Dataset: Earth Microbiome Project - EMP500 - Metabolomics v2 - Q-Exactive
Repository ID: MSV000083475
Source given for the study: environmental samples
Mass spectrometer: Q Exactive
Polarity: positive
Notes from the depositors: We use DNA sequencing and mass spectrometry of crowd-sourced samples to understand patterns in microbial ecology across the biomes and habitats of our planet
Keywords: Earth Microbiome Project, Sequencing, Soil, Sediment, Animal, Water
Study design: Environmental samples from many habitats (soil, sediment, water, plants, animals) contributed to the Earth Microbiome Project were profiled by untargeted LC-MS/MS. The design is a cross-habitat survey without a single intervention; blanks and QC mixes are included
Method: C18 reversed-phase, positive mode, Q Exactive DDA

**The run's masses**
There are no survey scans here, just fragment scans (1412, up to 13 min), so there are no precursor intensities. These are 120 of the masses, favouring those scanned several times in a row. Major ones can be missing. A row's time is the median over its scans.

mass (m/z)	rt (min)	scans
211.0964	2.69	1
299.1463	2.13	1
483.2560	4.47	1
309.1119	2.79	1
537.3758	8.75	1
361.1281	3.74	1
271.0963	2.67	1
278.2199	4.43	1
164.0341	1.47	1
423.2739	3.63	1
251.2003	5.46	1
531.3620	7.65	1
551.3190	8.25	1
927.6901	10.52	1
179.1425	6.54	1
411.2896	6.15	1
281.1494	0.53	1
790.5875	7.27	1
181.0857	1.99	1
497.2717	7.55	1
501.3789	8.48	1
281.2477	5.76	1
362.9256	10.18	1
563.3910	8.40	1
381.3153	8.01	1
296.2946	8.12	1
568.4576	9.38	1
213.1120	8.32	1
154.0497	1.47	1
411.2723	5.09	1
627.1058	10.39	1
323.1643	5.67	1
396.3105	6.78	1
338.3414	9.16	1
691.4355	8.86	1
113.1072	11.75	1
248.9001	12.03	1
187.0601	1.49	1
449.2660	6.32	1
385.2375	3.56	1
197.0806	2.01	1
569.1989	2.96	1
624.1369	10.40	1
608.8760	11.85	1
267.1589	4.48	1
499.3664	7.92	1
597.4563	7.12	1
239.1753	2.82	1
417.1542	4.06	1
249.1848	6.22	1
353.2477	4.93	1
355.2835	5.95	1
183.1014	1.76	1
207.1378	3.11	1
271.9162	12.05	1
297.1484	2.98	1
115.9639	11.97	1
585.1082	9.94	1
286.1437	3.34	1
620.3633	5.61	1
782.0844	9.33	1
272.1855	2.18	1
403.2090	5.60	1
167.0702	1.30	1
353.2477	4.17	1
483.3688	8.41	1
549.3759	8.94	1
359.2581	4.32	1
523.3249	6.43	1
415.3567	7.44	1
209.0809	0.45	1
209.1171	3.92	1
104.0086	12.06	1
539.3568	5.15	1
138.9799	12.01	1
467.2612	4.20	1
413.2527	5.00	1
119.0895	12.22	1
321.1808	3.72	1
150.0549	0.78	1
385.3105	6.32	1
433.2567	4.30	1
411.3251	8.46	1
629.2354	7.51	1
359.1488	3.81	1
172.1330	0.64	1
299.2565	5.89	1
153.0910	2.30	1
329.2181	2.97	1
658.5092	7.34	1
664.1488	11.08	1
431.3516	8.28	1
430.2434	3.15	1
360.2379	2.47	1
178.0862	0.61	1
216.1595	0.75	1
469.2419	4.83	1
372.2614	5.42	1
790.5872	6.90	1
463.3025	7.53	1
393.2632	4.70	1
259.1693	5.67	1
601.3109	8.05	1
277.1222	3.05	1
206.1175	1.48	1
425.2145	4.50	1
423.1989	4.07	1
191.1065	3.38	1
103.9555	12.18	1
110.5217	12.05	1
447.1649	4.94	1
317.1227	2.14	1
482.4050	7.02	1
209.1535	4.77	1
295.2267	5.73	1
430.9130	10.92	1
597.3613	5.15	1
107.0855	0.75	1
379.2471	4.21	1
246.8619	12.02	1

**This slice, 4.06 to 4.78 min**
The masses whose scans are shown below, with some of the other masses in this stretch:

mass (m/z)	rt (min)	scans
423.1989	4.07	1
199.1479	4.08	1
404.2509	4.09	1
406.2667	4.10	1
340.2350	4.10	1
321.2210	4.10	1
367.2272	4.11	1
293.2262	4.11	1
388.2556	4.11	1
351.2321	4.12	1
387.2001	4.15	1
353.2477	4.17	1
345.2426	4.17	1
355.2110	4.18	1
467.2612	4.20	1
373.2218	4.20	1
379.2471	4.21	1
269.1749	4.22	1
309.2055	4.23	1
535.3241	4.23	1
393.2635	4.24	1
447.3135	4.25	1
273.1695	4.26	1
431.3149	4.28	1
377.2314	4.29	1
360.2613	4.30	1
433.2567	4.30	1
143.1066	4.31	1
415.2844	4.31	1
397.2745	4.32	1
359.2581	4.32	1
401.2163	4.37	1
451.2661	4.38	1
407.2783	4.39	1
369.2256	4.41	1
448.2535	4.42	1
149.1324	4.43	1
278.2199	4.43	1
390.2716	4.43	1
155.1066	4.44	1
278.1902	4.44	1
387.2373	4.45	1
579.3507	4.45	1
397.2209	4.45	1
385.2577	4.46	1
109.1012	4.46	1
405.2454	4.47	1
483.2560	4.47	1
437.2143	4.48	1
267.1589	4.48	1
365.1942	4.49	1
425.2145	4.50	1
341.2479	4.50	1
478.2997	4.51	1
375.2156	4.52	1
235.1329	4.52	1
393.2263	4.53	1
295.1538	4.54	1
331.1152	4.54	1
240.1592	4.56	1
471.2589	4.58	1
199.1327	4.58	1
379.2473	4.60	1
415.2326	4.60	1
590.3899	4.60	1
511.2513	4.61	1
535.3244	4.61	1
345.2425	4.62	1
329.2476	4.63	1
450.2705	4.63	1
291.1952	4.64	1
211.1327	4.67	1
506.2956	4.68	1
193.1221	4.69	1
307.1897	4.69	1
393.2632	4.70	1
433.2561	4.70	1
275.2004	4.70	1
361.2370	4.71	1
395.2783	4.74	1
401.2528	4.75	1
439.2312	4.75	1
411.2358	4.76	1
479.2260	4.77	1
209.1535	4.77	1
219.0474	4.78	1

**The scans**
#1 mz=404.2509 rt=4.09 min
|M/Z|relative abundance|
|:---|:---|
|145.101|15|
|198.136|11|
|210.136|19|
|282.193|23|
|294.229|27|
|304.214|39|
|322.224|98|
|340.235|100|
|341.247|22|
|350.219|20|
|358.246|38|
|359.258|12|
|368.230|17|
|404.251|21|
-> Ion formula probably C24H35O5+. What was isolated is the M+1 isotope of that ion.

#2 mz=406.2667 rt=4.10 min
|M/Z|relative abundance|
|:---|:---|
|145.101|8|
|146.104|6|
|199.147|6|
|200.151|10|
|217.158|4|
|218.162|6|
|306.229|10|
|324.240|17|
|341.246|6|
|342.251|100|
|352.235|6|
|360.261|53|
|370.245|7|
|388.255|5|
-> Ion formula probably C24H37O5+. What was isolated is the M+1 isotope of that ion.

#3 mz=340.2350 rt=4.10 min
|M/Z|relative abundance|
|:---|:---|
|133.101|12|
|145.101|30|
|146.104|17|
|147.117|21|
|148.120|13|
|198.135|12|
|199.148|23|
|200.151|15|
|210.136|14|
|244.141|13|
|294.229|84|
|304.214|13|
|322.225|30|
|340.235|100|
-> The ion is C23H31O2+. What was isolated is the M+1 isotope of that ion.

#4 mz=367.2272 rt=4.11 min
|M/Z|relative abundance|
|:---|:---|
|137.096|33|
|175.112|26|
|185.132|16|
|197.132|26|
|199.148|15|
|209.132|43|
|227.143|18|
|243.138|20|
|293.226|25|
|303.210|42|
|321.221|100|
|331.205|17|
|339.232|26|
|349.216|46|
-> [M+H-2H2O]+ of C24H34O5; probably Dehydrocholic acid, CC(CCC(=O)O)C1CCC2C3C(=O)CC4CC(=O)CCC4(C)C3CC(=O)C12C or a near isomer.
Peak formulas, by exact mass:
- 349.216 = C24H29O2+ (loss of H2O)
- 339.232 = C23H31O2+ (loss of CO)
- 331.205 = C24H27O+ (loss of 2 H2O)
- 321.221 = C23H29O+ (loss of CH2O2)
- 303.210 = C23H27+ (loss of CH2O2 + H2O)
- 293.226 = C22H29+ (loss of C2H2O3)
- 243.138 = C16H19O2+
- 227.143 = C16H19O+
- 209.132 = C16H17+
- 199.148 = C15H19+
- 197.132 = C15H17+
- 185.132 = C14H17+
- 175.112 = C12H15O+
- 137.096 = C9H13O+
Chance of each structure for C24H34O5 [M+H-2H2O]+:
- 48% Dehydrocholic acid, CC(CCC(=O)O)C1CCC2C3C(=O)CC4CC(=O)CCC4(C)C3CC(=O)C12C
- 6% 3,12,15-Trioxo-5beta-cholan-24-oic Acid, CC(CCC(=O)O)C1CC(=O)C2C3CCC4CC(=O)CCC4(C)C3CC(=O)C12C
- 5% CC(CCC(=O)O)C1CCC2C3CC(=O)C4CC(=O)CCC4(C)C3CC(=O)C12C
- 41% other

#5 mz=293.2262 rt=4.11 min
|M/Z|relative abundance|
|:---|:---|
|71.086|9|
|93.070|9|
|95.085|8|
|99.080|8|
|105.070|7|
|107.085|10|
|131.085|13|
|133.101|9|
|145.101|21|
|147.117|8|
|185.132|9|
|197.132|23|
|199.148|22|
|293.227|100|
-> Ion formula probably C22H29+. May be an in-source fragment.
Peak formulas, by exact mass:
- 293.227 = precursor
- 199.148 = C15H19+ (loss of C7H10)
- 197.132 = C15H17+ (loss of C7H12)
- 185.132 = C14H17+
- 147.117 = C11H15+
- 145.101 = C11H13+
- 131.085 = C10H11+
- 107.085 = C8H11+
- 105.070 = C8H9+
- 95.085 = C7H11+
- 93.070 = C7H9+
- 71.086 = C5H11+

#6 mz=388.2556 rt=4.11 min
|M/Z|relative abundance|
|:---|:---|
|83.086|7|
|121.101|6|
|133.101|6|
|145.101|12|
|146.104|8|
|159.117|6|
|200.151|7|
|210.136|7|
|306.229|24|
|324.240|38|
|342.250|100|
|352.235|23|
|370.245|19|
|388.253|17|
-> Ion formula probably C24H35O4+. What was isolated is the M+1 isotope of that ion.

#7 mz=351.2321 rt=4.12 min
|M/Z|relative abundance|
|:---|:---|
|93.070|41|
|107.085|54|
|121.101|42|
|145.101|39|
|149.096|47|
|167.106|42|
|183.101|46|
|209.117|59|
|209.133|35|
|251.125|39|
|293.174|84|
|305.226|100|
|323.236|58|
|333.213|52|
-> Ion formula probably C24H31O2+. A better scan would help confirm this.
Peak formulas, by exact mass:
- 323.236 = C23H31O+ (loss of CO)
- 305.226 = C23H29+ (loss of CH2O2)
- 209.133 = C16H17+
- 167.106 = C10H15O2+
- 149.096 = C10H13O+
- 145.101 = C11H13+
- 107.085 = C8H11+
- 93.070 = C7H9+

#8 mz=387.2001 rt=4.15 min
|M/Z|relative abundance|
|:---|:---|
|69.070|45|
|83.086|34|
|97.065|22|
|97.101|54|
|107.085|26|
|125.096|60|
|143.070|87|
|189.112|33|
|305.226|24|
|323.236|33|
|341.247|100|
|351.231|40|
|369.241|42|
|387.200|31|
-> C19H31O8+; most likely C19H30O8 as [M+H]+. No structure assigned. A better scan would help confirm this.
Peak formulas, by exact mass:
- 387.200 = precursor
- 189.112 = C9H17O4+
- 143.070 = C7H11O3+
- 125.096 = C8H13O+
- 107.085 = C8H11+
- 97.101 = C7H13+
- 97.065 = C6H9O+
- 83.086 = C6H11+
- 69.070 = C5H9+

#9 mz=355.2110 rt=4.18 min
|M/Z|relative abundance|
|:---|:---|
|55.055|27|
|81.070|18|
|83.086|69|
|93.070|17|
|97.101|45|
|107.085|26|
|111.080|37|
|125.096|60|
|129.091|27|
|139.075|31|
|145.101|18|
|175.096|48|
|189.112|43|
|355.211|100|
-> Ion formula probably C19H31O6+.
Peak formulas, by exact mass:
- 355.211 = precursor
- 189.112 = C9H17O4+
- 175.096 = C8H15O4+
- 145.101 = C11H13+
- 139.075 = C8H11O2+
- 129.091 = C7H13O2+
- 125.096 = C8H13O+
- 111.080 = C7H11O+
- 107.085 = C8H11+
- 97.101 = C7H13+
- 93.070 = C7H9+
- 83.086 = C6H11+
- 81.070 = C6H9+
- 55.055 = C4H7+

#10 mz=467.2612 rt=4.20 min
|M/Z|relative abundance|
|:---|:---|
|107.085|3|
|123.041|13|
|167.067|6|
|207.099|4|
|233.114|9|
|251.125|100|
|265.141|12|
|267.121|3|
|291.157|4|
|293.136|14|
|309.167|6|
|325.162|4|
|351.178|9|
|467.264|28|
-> Ion formula probably C23H40NaO8+.
Peak formulas, by exact mass:
- 467.264 = precursor
- 351.178 = C17H28NaO6+
- 325.162 = C15H26NaO6+
- 309.167 = C15H26NaO5+
- 293.136 = C14H22NaO5+
- 265.141 = C13H22NaO4+
- 251.125 = C12H20NaO4+
- 233.114 = C12H18NaO3+
- 207.099 = C10H16NaO3+
- 167.067 = C7H12NaO3+
- 123.041 = C5H8NaO2+

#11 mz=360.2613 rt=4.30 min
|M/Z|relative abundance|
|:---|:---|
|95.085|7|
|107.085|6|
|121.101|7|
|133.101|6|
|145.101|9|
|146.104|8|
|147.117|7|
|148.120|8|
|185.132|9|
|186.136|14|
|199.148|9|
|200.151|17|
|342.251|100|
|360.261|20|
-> Losses from the precursor: H2O to 342.251. Low-mass fragments fit 147.117 C11H15+, 145.101 C11H13+, 107.085 C8H11+, 95.085 C7H11+. Formula: undetermined. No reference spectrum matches.

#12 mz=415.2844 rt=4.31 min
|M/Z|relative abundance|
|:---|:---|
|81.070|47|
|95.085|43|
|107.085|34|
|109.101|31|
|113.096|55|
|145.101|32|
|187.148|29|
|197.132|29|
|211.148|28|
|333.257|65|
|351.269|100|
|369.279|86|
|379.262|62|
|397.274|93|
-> The ion is C26H39O4+.
Peak formulas, by exact mass:
- 397.274 = C26H37O3+ (loss of H2O)
- 379.262 = C26H35O2+ (loss of 2 H2O)
- 369.279 = C25H37O2+ (loss of CH2O2)
- 351.269 = C25H35O+ (loss of CH2O2 + H2O)
- 333.257 = C25H33+
- 211.148 = C16H19+
- 197.132 = C15H17+
- 187.148 = C14H19+
- 145.101 = C11H13+
- 113.096 = C7H13O+
- 109.101 = C8H13+
- 107.085 = C8H11+
- 95.085 = C7H11+
- 81.070 = C6H9+

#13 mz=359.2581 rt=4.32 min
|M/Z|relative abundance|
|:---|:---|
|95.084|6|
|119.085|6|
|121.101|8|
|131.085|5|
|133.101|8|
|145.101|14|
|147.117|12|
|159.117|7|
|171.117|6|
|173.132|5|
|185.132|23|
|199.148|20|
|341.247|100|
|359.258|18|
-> Level 3: related to the [M+H-2H2O]+ ion of Muricholic acid, CC(CCC(=O)O)C1CCC2C3C(O)C(O)C4CC(O)CCC4(C)C3CCC12C, with -CH2 (-14.0157 Da). (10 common, 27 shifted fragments) Ion formula C23H35O3+. The formula is firmer than the structure.
Peak formulas, by exact mass:
- 359.258 = precursor
- 341.247 = C23H33O2+ (loss of H2O)
- 199.148 = C15H19+
- 185.132 = C14H17+
- 173.132 = C13H17+
- 171.117 = C13H15+
- 159.117 = C12H15+
- 147.117 = C11H15+
- 145.101 = C11H13+
- 131.085 = C10H11+
- 119.085 = C9H11+

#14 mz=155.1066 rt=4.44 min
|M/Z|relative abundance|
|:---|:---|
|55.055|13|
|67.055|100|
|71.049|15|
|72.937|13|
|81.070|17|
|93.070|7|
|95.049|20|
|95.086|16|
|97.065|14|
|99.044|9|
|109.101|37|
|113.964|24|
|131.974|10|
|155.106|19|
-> The ion is C9H15O2+.
Peak formulas, by exact mass:
- 155.106 = precursor
- 109.101 = C8H13+ (loss of CH2O2)
- 99.044 = C5H7O2+ (loss of C4H8)
- 97.065 = C6H9O+ (loss of C3H6O)
- 95.086 = C7H11+ (loss of C2H4O2)
- 95.049 = C6H7O+ (loss of C3H8O)
- 93.070 = C7H9+ (loss of C2H6O2)
- 81.070 = C6H9+ (loss of C3H6O2)
- 71.049 = C4H7O+ (loss of C5H8O)
- 67.055 = C5H7+ (loss of C4H8O2)
- 55.055 = C4H7+

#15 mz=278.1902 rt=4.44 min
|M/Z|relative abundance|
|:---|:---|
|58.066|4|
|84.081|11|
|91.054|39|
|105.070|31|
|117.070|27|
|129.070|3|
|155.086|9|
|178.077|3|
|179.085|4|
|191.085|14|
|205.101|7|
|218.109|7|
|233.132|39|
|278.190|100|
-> Putatively Amitriptyline (C20H23N, [M+H]+): C1Cc2ccccc2C(=CCCN(C)C)c2ccccc21.
Peak formulas, by exact mass:
- 278.190 = precursor
- 233.132 = C18H17+ (loss of C2H7N)
- 218.109 = C17H14+•
- 205.101 = C16H13+ (loss of C4H11N)
- 191.085 = C15H11+ (loss of C5H13N)
- 179.085 = C14H11+ (loss of C6H13N)
- 155.086 = C12H11+
- 129.070 = C10H9+
- 117.070 = C9H9+
- 105.070 = C8H9+
- 91.054 = C7H7+ benzyl/tropylium
- 84.081 = C5H10N+
- 58.066 = C3H8N+ dimethyliminium

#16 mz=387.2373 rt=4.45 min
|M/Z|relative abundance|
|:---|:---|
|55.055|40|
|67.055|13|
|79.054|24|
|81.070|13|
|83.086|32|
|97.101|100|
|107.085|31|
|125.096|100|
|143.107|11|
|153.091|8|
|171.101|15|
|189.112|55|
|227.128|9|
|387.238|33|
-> The ion is C20H35O7+.
Peak formulas, by exact mass:
- 387.238 = precursor
- 227.128 = C12H19O4+
- 189.112 = C9H17O4+
- 171.101 = C9H15O3+
- 153.091 = C9H13O2+
- 143.107 = C8H15O2+
- 125.096 = C8H13O+
- 107.085 = C8H11+
- 97.101 = C7H13+
- 83.086 = C6H11+
- 81.070 = C6H9+
- 79.054 = C6H7+
- 67.055 = C5H7+
- 55.055 = C4H7+

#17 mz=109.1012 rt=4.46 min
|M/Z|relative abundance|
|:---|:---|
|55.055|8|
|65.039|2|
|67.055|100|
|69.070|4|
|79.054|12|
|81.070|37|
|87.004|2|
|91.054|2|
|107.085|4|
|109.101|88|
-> The ion is C8H13+.
Peak formulas, by exact mass:
- 109.101 = precursor
- 81.070 = C6H9+ (loss of C2H4)
- 79.054 = C6H7+ (loss of C2H6)
- 67.055 = C5H7+ (loss of C3H6)
- 55.055 = C4H7+ (loss of C4H6)

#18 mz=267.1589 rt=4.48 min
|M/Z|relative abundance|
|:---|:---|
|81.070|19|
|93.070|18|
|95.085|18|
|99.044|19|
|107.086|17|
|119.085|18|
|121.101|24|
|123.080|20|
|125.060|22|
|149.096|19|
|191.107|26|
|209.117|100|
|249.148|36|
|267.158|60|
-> The ion is C15H23O4+.
Peak formulas, by exact mass:
- 267.158 = precursor
- 249.148 = C15H21O3+ (loss of H2O)
- 209.117 = C12H17O3+ (loss of C3H6O)
- 191.107 = C12H15O2+ (loss of C3H8O2)
- 149.096 = C10H13O+
- 125.060 = C7H9O2+
- 123.080 = C8H11O+
- 119.085 = C9H11+
- 107.086 = C8H11+
- 99.044 = C5H7O2+
- 95.085 = C7H11+
- 93.070 = C7H9+
- 81.070 = C6H9+

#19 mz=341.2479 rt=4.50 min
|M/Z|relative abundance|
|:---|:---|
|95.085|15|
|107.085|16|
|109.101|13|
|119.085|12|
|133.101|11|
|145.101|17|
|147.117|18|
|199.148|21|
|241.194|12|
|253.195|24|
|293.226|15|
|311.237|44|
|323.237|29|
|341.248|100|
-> Ion formula probably C23H33O2+.
Peak formulas, by exact mass:
- 341.248 = precursor
- 323.237 = C23H31O+ (loss of H2O)
- 311.237 = C22H31O+ (loss of CH2O)
- 293.226 = C22H29+ (loss of CH4O2)
- 253.195 = C19H25+ (loss of C4H8O2)
- 241.194 = C18H25+
- 199.148 = C15H19+
- 147.117 = C11H15+
- 145.101 = C11H13+
- 119.085 = C9H11+
- 109.101 = C8H13+
- 107.085 = C8H11+
- 95.085 = C7H11+

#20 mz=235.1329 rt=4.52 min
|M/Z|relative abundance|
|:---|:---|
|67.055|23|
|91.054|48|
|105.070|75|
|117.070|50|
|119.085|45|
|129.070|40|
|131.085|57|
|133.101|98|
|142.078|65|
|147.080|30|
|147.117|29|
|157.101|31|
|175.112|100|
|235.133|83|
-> The ion is C14H19O3+.
Peak formulas, by exact mass:
- 235.133 = precursor
- 175.112 = C12H15O+ (loss of C2H4O2)
- 157.101 = C12H13+ (loss of C2H6O3)
- 147.117 = C11H15+ (loss of C3H4O3)
- 147.080 = C10H11O+ (loss of C4H8O2)
- 142.078 = C11H10+•
- 131.085 = C10H11+
- 129.070 = C10H9+
- 119.085 = C9H11+
- 117.070 = C9H9+
- 105.070 = C8H9+
- 91.054 = C7H7+
- 67.055 = C5H7+

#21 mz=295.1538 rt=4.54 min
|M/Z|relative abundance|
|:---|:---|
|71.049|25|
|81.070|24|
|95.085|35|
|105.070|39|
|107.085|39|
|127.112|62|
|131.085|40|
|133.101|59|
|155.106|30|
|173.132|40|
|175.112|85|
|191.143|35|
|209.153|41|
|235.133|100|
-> C16H23O5+; most likely C16H22O5 as [M+H]+. No structure assigned.
Peak formulas, by exact mass:
- 235.133 = C14H19O3+ (loss of C2H4O2)
- 209.153 = C13H21O2+ (loss of C3H2O3)
- 191.143 = C13H19O+
- 175.112 = C12H15O+
- 173.132 = C13H17+
- 155.106 = C9H15O2+
- 131.085 = C10H11+
- 127.112 = C8H15O+
- 107.085 = C8H11+
- 105.070 = C8H9+
- 95.085 = C7H11+
- 81.070 = C6H9+
- 71.049 = C4H7O+

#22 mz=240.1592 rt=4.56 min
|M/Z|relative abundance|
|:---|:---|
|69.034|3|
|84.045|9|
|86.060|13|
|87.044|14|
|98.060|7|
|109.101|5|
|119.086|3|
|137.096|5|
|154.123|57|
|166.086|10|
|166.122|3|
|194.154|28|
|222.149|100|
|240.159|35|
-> C13H22NO3+; most likely C13H21NO3 as [M+H]+. No structure assigned.
Peak formulas, by exact mass:
- 240.159 = precursor
- 222.149 = C13H20NO2+ (loss of H2O)
- 194.154 = C12H20NO+ (loss of CH2O2)
- 166.086 = C9H12NO2+ (loss of C4H10O)
- 154.123 = C9H16NO+ (loss of C4H6O2)
- 137.096 = C9H13O+
- 109.101 = C8H13+
- 98.060 = C5H8NO+
- 87.044 = C4H7O2+
- 86.060 = C4H8NO+
- 84.045 = C4H6NO+

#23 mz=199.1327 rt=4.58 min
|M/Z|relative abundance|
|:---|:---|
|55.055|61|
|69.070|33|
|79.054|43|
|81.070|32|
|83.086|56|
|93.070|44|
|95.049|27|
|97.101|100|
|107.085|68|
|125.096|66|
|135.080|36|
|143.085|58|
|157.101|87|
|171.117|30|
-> The ion is C11H19O3+.
Peak formulas, by exact mass:
- 135.080 = C9H11O+
- 125.096 = C8H13O+ (loss of C3H6O2)
- 107.085 = C8H11+ (loss of C3H8O3)
- 97.101 = C7H13+
- 95.049 = C6H7O+
- 93.070 = C7H9+
- 83.086 = C6H11+
- 81.070 = C6H9+
- 79.054 = C6H7+
- 69.070 = C5H9+
- 55.055 = C4H7+

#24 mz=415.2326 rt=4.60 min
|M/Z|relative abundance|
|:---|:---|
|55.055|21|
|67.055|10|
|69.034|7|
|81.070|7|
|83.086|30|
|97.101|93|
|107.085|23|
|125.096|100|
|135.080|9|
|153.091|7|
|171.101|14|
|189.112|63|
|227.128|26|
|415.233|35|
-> The ion is C21H35O8+.
Peak formulas, by exact mass:
- 415.233 = precursor
- 227.128 = C12H19O4+
- 189.112 = C9H17O4+
- 171.101 = C9H15O3+
- 153.091 = C9H13O2+
- 135.080 = C9H11O+
- 125.096 = C8H13O+
- 107.085 = C8H11+
- 97.101 = C7H13+
- 83.086 = C6H11+
- 81.070 = C6H9+
- 69.034 = C4H5O+
- 67.055 = C5H7+
- 55.055 = C4H7+

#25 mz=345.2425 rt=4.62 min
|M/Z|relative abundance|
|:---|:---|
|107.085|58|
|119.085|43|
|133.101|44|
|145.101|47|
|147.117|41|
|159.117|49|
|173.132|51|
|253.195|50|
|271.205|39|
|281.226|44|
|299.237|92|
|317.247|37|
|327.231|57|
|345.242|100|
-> The ion is C22H33O3+.
Peak formulas, by exact mass:
- 345.242 = precursor
- 327.231 = C22H31O2+ (loss of H2O)
- 317.247 = C21H33O2+ (loss of CO)
- 299.237 = C21H31O+ (loss of CH2O2)
- 281.226 = C21H29+ (loss of CH2O2 + H2O)
- 271.205 = C19H27O+ (loss of C3H6O2)
- 253.195 = C19H25+ (loss of C3H8O3)
- 173.132 = C13H17+
- 159.117 = C12H15+
- 147.117 = C11H15+
- 145.101 = C11H13+
- 119.085 = C9H11+
- 107.085 = C8H11+
Chance of each structure:
- 7% CC(C(=O)O)C1CCC2C3CCC4CC(O)CCC4(C)C3C(=O)CC12C as [M+H-H2O]+
- 3% Dinoravicholic acid, CC(C(=O)O)C1C(O)CC2C3C(O)CC4CC(O)CCC4(C)C3CCC21C as [M+H-2H2O]+
- 90% other

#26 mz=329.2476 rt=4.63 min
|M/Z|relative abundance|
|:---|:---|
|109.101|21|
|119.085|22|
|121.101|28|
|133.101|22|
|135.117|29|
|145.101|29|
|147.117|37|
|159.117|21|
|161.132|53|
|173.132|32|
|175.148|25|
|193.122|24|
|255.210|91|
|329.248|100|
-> The ion is C22H33O2+.
Peak formulas, by exact mass:
- 329.248 = precursor
- 255.210 = C19H27+ (loss of C3H6O2)
- 193.122 = C12H17O2+
- 175.148 = C13H19+
- 173.132 = C13H17+
- 161.132 = C12H17+
- 159.117 = C12H15+
- 147.117 = C11H15+
- 145.101 = C11H13+
- 135.117 = C10H15+
- 119.085 = C9H11+
- 109.101 = C8H13+

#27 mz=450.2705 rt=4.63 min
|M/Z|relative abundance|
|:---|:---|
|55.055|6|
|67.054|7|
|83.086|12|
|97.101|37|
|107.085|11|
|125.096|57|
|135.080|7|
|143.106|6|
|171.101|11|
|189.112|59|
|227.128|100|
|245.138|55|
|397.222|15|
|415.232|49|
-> Ion formula probably C21H40NO9+.
Peak formulas, by exact mass:
- 415.232 = C21H35O8+ (loss of H2O + NH3)
- 397.222 = C21H33O7+ (loss of 2 H2O + NH3)
- 245.138 = C12H21O5+
- 227.128 = C12H19O4+
- 189.112 = C9H17O4+
- 171.101 = C9H15O3+
- 143.106 = C8H15O2+
- 135.080 = C9H11O+
- 125.096 = C8H13O+
- 107.085 = C8H11+
- 97.101 = C7H13+
- 83.086 = C6H11+
- 67.054 = C5H7+
- 55.055 = C4H7+

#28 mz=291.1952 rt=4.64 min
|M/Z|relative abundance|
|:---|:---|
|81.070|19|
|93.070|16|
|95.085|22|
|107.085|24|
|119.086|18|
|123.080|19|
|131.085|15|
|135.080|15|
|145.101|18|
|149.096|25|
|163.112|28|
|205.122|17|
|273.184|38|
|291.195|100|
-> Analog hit: 1,7,7-Trimethyl-1,2,3,3a,5a,6,7,8-Octahydrocyclopenta[c]pentalene-4-Carboxylic Acid | CC1CCC2C(C(=O)O)=CC3CC(C)(C)CC132 | [M+H]+ | delta +56.0262 | +C3H4O. (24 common, 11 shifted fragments) So [M+H]+ of C18H26O3. The link is tentative.
Peak formulas, by exact mass:
- 291.195 = precursor
- 273.184 = C18H25O2+ (loss of H2O)
- 205.122 = C13H17O2+ (loss of C5H10O)
- 163.112 = C11H15O+
- 149.096 = C10H13O+
- 145.101 = C11H13+
- 135.080 = C9H11O+
- 131.085 = C10H11+
- 123.080 = C8H11O+
- 119.086 = C9H11+
- 107.085 = C8H11+
- 95.085 = C7H11+
- 93.070 = C7H9+
- 81.070 = C6H9+

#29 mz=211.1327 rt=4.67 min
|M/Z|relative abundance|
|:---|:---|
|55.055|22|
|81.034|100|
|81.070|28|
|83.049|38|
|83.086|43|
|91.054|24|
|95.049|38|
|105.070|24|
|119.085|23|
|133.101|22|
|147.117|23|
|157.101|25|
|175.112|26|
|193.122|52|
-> The ion is C12H19O3+.
Peak formulas, by exact mass:
- 193.122 = C12H17O2+ (loss of H2O)
- 175.112 = C12H15O+ (loss of 2 H2O)
- 157.101 = C12H13+ (loss of 3 H2O)
- 147.117 = C11H15+ (loss of CH2O2 + H2O)
- 119.085 = C9H11+ (loss of C3H8O3)
- 105.070 = C8H9+
- 95.049 = C6H7O+
- 91.054 = C7H7+
- 83.086 = C6H11+
- 83.049 = C5H7O+
- 81.070 = C6H9+
- 81.034 = C5H5O+
- 55.055 = C4H7+

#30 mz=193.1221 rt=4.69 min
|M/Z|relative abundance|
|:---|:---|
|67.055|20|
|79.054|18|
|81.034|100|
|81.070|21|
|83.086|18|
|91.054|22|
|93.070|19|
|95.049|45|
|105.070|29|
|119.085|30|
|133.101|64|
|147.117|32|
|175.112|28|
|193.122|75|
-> The ion is C12H17O2+.
Peak formulas, by exact mass:
- 193.122 = precursor
- 175.112 = C12H15O+ (loss of H2O)
- 147.117 = C11H15+ (loss of CH2O2)
- 119.085 = C9H11+ (loss of C3H6O2)
- 105.070 = C8H9+ (loss of C4H8O2)
- 95.049 = C6H7O+ (loss of C6H10O)
- 93.070 = C7H9+
- 91.054 = C7H7+
- 83.086 = C6H11+
- 81.070 = C6H9+
- 81.034 = C5H5O+
- 79.054 = C6H7+
- 67.055 = C5H7+

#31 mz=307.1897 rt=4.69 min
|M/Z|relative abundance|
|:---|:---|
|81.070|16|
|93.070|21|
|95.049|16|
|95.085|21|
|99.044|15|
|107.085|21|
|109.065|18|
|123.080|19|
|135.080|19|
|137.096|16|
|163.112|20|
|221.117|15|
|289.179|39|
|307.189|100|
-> Ion formula probably C18H27O4+.
Peak formulas, by exact mass:
- 307.189 = precursor
- 289.179 = C18H25O3+ (loss of H2O)
- 221.117 = C13H17O3+ (loss of C5H10O)
- 163.112 = C11H15O+
- 137.096 = C9H13O+
- 135.080 = C9H11O+
- 123.080 = C8H11O+
- 109.065 = C7H9O+
- 107.085 = C8H11+
- 99.044 = C5H7O2+
- 95.085 = C7H11+
- 95.049 = C6H7O+
- 93.070 = C7H9+
- 81.070 = C6H9+

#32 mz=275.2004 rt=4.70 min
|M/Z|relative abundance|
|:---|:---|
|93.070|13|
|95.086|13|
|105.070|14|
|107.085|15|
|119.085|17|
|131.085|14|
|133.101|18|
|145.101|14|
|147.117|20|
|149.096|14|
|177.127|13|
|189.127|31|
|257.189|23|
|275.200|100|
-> The ion is C18H27O2+.
Peak formulas, by exact mass:
- 275.200 = precursor
- 257.189 = C18H25O+ (loss of H2O)
- 189.127 = C13H17O+ (loss of C5H10O)
- 177.127 = C12H17O+ (loss of C6H10O)
- 149.096 = C10H13O+
- 147.117 = C11H15+
- 145.101 = C11H13+
- 131.085 = C10H11+
- 119.085 = C9H11+
- 107.085 = C8H11+
- 105.070 = C8H9+
- 95.086 = C7H11+
- 93.070 = C7H9+

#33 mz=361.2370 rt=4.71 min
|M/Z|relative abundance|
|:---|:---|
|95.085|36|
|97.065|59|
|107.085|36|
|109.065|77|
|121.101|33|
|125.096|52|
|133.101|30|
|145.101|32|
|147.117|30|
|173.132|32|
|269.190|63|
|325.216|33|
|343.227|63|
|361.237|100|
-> C22H33O4+; most likely C22H32O4 as [M+H]+. No structure assigned.
Peak formulas, by exact mass:
- 361.237 = precursor
- 343.227 = C22H31O3+ (loss of H2O)
- 325.216 = C22H29O2+ (loss of 2 H2O)
- 269.190 = C19H25O+ (loss of C3H8O3)
- 173.132 = C13H17+
- 147.117 = C11H15+
- 145.101 = C11H13+
- 125.096 = C8H13O+
- 109.065 = C7H9O+
- 107.085 = C8H11+
- 97.065 = C6H9O+
- 95.085 = C7H11+
Chance of each structure for C22H32O4 [M+H]+:
- 37% 9alpha-hydroxy-3-oxo-23,24-bisnorchol-4-en-22-oate, CC(C(=O)O)C1CCC2C3CCC4=CC(=O)CCC4(C)C3(O)CCC12C
- 6% CC(C(=O)O)C1(O)CCC2C3CCC4=CC(=O)CCC4(C)C3CCC21C
- 5% CC(C(=O)O)C1CC2=CC(=O)CCC2(C)C2CCC3(C)C(O)CCC3C12
- 5% CC1CC2C(CCC3(C)C(C(=O)C(O)O)CCC23)C2(C)CCC(=O)C=C12
- 4% CC12CCC(=O)C=C1CCC1C2CCC2(C)C(O)(C(=O)CO)CCC12C
- 43% other

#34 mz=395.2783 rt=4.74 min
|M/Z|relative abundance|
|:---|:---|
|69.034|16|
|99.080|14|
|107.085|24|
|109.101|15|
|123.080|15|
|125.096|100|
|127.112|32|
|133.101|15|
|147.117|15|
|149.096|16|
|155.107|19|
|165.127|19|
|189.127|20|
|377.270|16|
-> The ion is C23H39O5+.
Peak formulas, by exact mass:
- 189.127 = C13H17O+
- 165.127 = C11H17O+
- 155.107 = C9H15O2+
- 149.096 = C10H13O+
- 147.117 = C11H15+
- 127.112 = C8H15O+
- 125.096 = C8H13O+
- 123.080 = C8H11O+
- 109.101 = C8H13+
- 107.085 = C8H11+
- 99.080 = C6H11O+
- 69.034 = C4H5O+

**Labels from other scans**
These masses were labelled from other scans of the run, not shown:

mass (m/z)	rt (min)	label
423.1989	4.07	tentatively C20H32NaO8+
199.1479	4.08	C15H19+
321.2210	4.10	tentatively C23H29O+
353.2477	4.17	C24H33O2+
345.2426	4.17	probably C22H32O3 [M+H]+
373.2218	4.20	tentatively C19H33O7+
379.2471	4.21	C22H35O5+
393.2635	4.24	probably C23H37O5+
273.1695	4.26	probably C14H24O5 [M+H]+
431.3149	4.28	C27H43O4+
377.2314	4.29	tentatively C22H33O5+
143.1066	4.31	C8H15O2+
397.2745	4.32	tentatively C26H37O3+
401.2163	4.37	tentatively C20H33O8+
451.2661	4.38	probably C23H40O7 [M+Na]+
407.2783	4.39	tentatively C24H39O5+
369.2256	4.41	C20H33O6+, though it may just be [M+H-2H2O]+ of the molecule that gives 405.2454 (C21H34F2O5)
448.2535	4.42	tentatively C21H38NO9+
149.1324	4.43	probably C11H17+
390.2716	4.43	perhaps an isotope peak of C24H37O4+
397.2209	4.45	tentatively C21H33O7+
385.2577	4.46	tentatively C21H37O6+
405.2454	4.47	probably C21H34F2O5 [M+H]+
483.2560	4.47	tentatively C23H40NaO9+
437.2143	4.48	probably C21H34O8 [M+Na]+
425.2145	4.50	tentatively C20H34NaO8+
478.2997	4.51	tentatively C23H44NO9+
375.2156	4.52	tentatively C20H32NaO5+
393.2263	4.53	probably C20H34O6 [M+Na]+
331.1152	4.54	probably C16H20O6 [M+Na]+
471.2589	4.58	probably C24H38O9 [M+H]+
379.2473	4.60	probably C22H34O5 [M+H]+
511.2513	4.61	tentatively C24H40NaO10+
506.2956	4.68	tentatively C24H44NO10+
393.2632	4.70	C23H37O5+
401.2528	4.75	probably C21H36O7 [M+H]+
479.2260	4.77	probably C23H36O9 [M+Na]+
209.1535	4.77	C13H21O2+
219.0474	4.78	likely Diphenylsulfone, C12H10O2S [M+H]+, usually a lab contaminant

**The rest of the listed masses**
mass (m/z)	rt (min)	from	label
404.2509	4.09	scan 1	perhaps an isotope peak of C24H35O5+
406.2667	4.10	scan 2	perhaps an isotope peak of C24H37O5+
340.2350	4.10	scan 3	perhaps an isotope peak of C23H31O2+
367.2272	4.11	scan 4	likely Dehydrocholic acid or an isomer, C24H34O5 [M+H-2H2O]+
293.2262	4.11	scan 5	tentatively C22H29+
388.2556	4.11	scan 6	perhaps an isotope peak of C24H35O4+
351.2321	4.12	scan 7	tentatively C24H31O2+
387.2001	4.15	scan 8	probably C19H30O8 [M+H]+
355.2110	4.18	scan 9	tentatively C19H31O6+
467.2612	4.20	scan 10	tentatively C23H40NaO8+
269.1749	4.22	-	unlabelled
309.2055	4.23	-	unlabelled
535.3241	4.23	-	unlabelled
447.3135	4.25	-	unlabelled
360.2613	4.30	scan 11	unlabelled
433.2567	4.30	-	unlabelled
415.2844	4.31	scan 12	C26H39O4+
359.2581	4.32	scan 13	C23H35O3+
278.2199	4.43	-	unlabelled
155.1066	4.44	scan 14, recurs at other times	C9H15O2+ (perhaps background, or a peak's tail)
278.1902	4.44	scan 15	putatively Amitriptyline, C20H23N [M+H]+
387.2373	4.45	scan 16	C20H35O7+
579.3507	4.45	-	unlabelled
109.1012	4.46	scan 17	C8H13+
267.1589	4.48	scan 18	C15H23O4+
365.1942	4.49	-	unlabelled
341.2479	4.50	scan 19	tentatively C23H33O2+
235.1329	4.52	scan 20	C14H19O3+
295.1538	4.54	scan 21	probably C16H22O5 [M+H]+
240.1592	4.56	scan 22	probably C13H21NO3 [M+H]+
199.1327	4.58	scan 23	C11H19O3+
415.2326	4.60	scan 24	C21H35O8+
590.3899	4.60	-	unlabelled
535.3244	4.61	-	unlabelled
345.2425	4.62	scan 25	C22H33O3+
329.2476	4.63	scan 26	C22H33O2+
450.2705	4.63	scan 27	tentatively C21H40NO9+
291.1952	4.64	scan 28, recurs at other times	probably C18H26O3 [M+H]+ (perhaps background, or a peak's tail)
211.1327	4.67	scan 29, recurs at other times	C12H19O3+ (perhaps background, or a peak's tail)
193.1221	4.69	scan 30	C12H17O2+
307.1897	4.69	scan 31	tentatively C18H27O4+
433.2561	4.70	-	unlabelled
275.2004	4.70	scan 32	C18H27O2+
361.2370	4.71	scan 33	probably C22H32O4 [M+H]+
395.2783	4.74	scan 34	C23H39O5+
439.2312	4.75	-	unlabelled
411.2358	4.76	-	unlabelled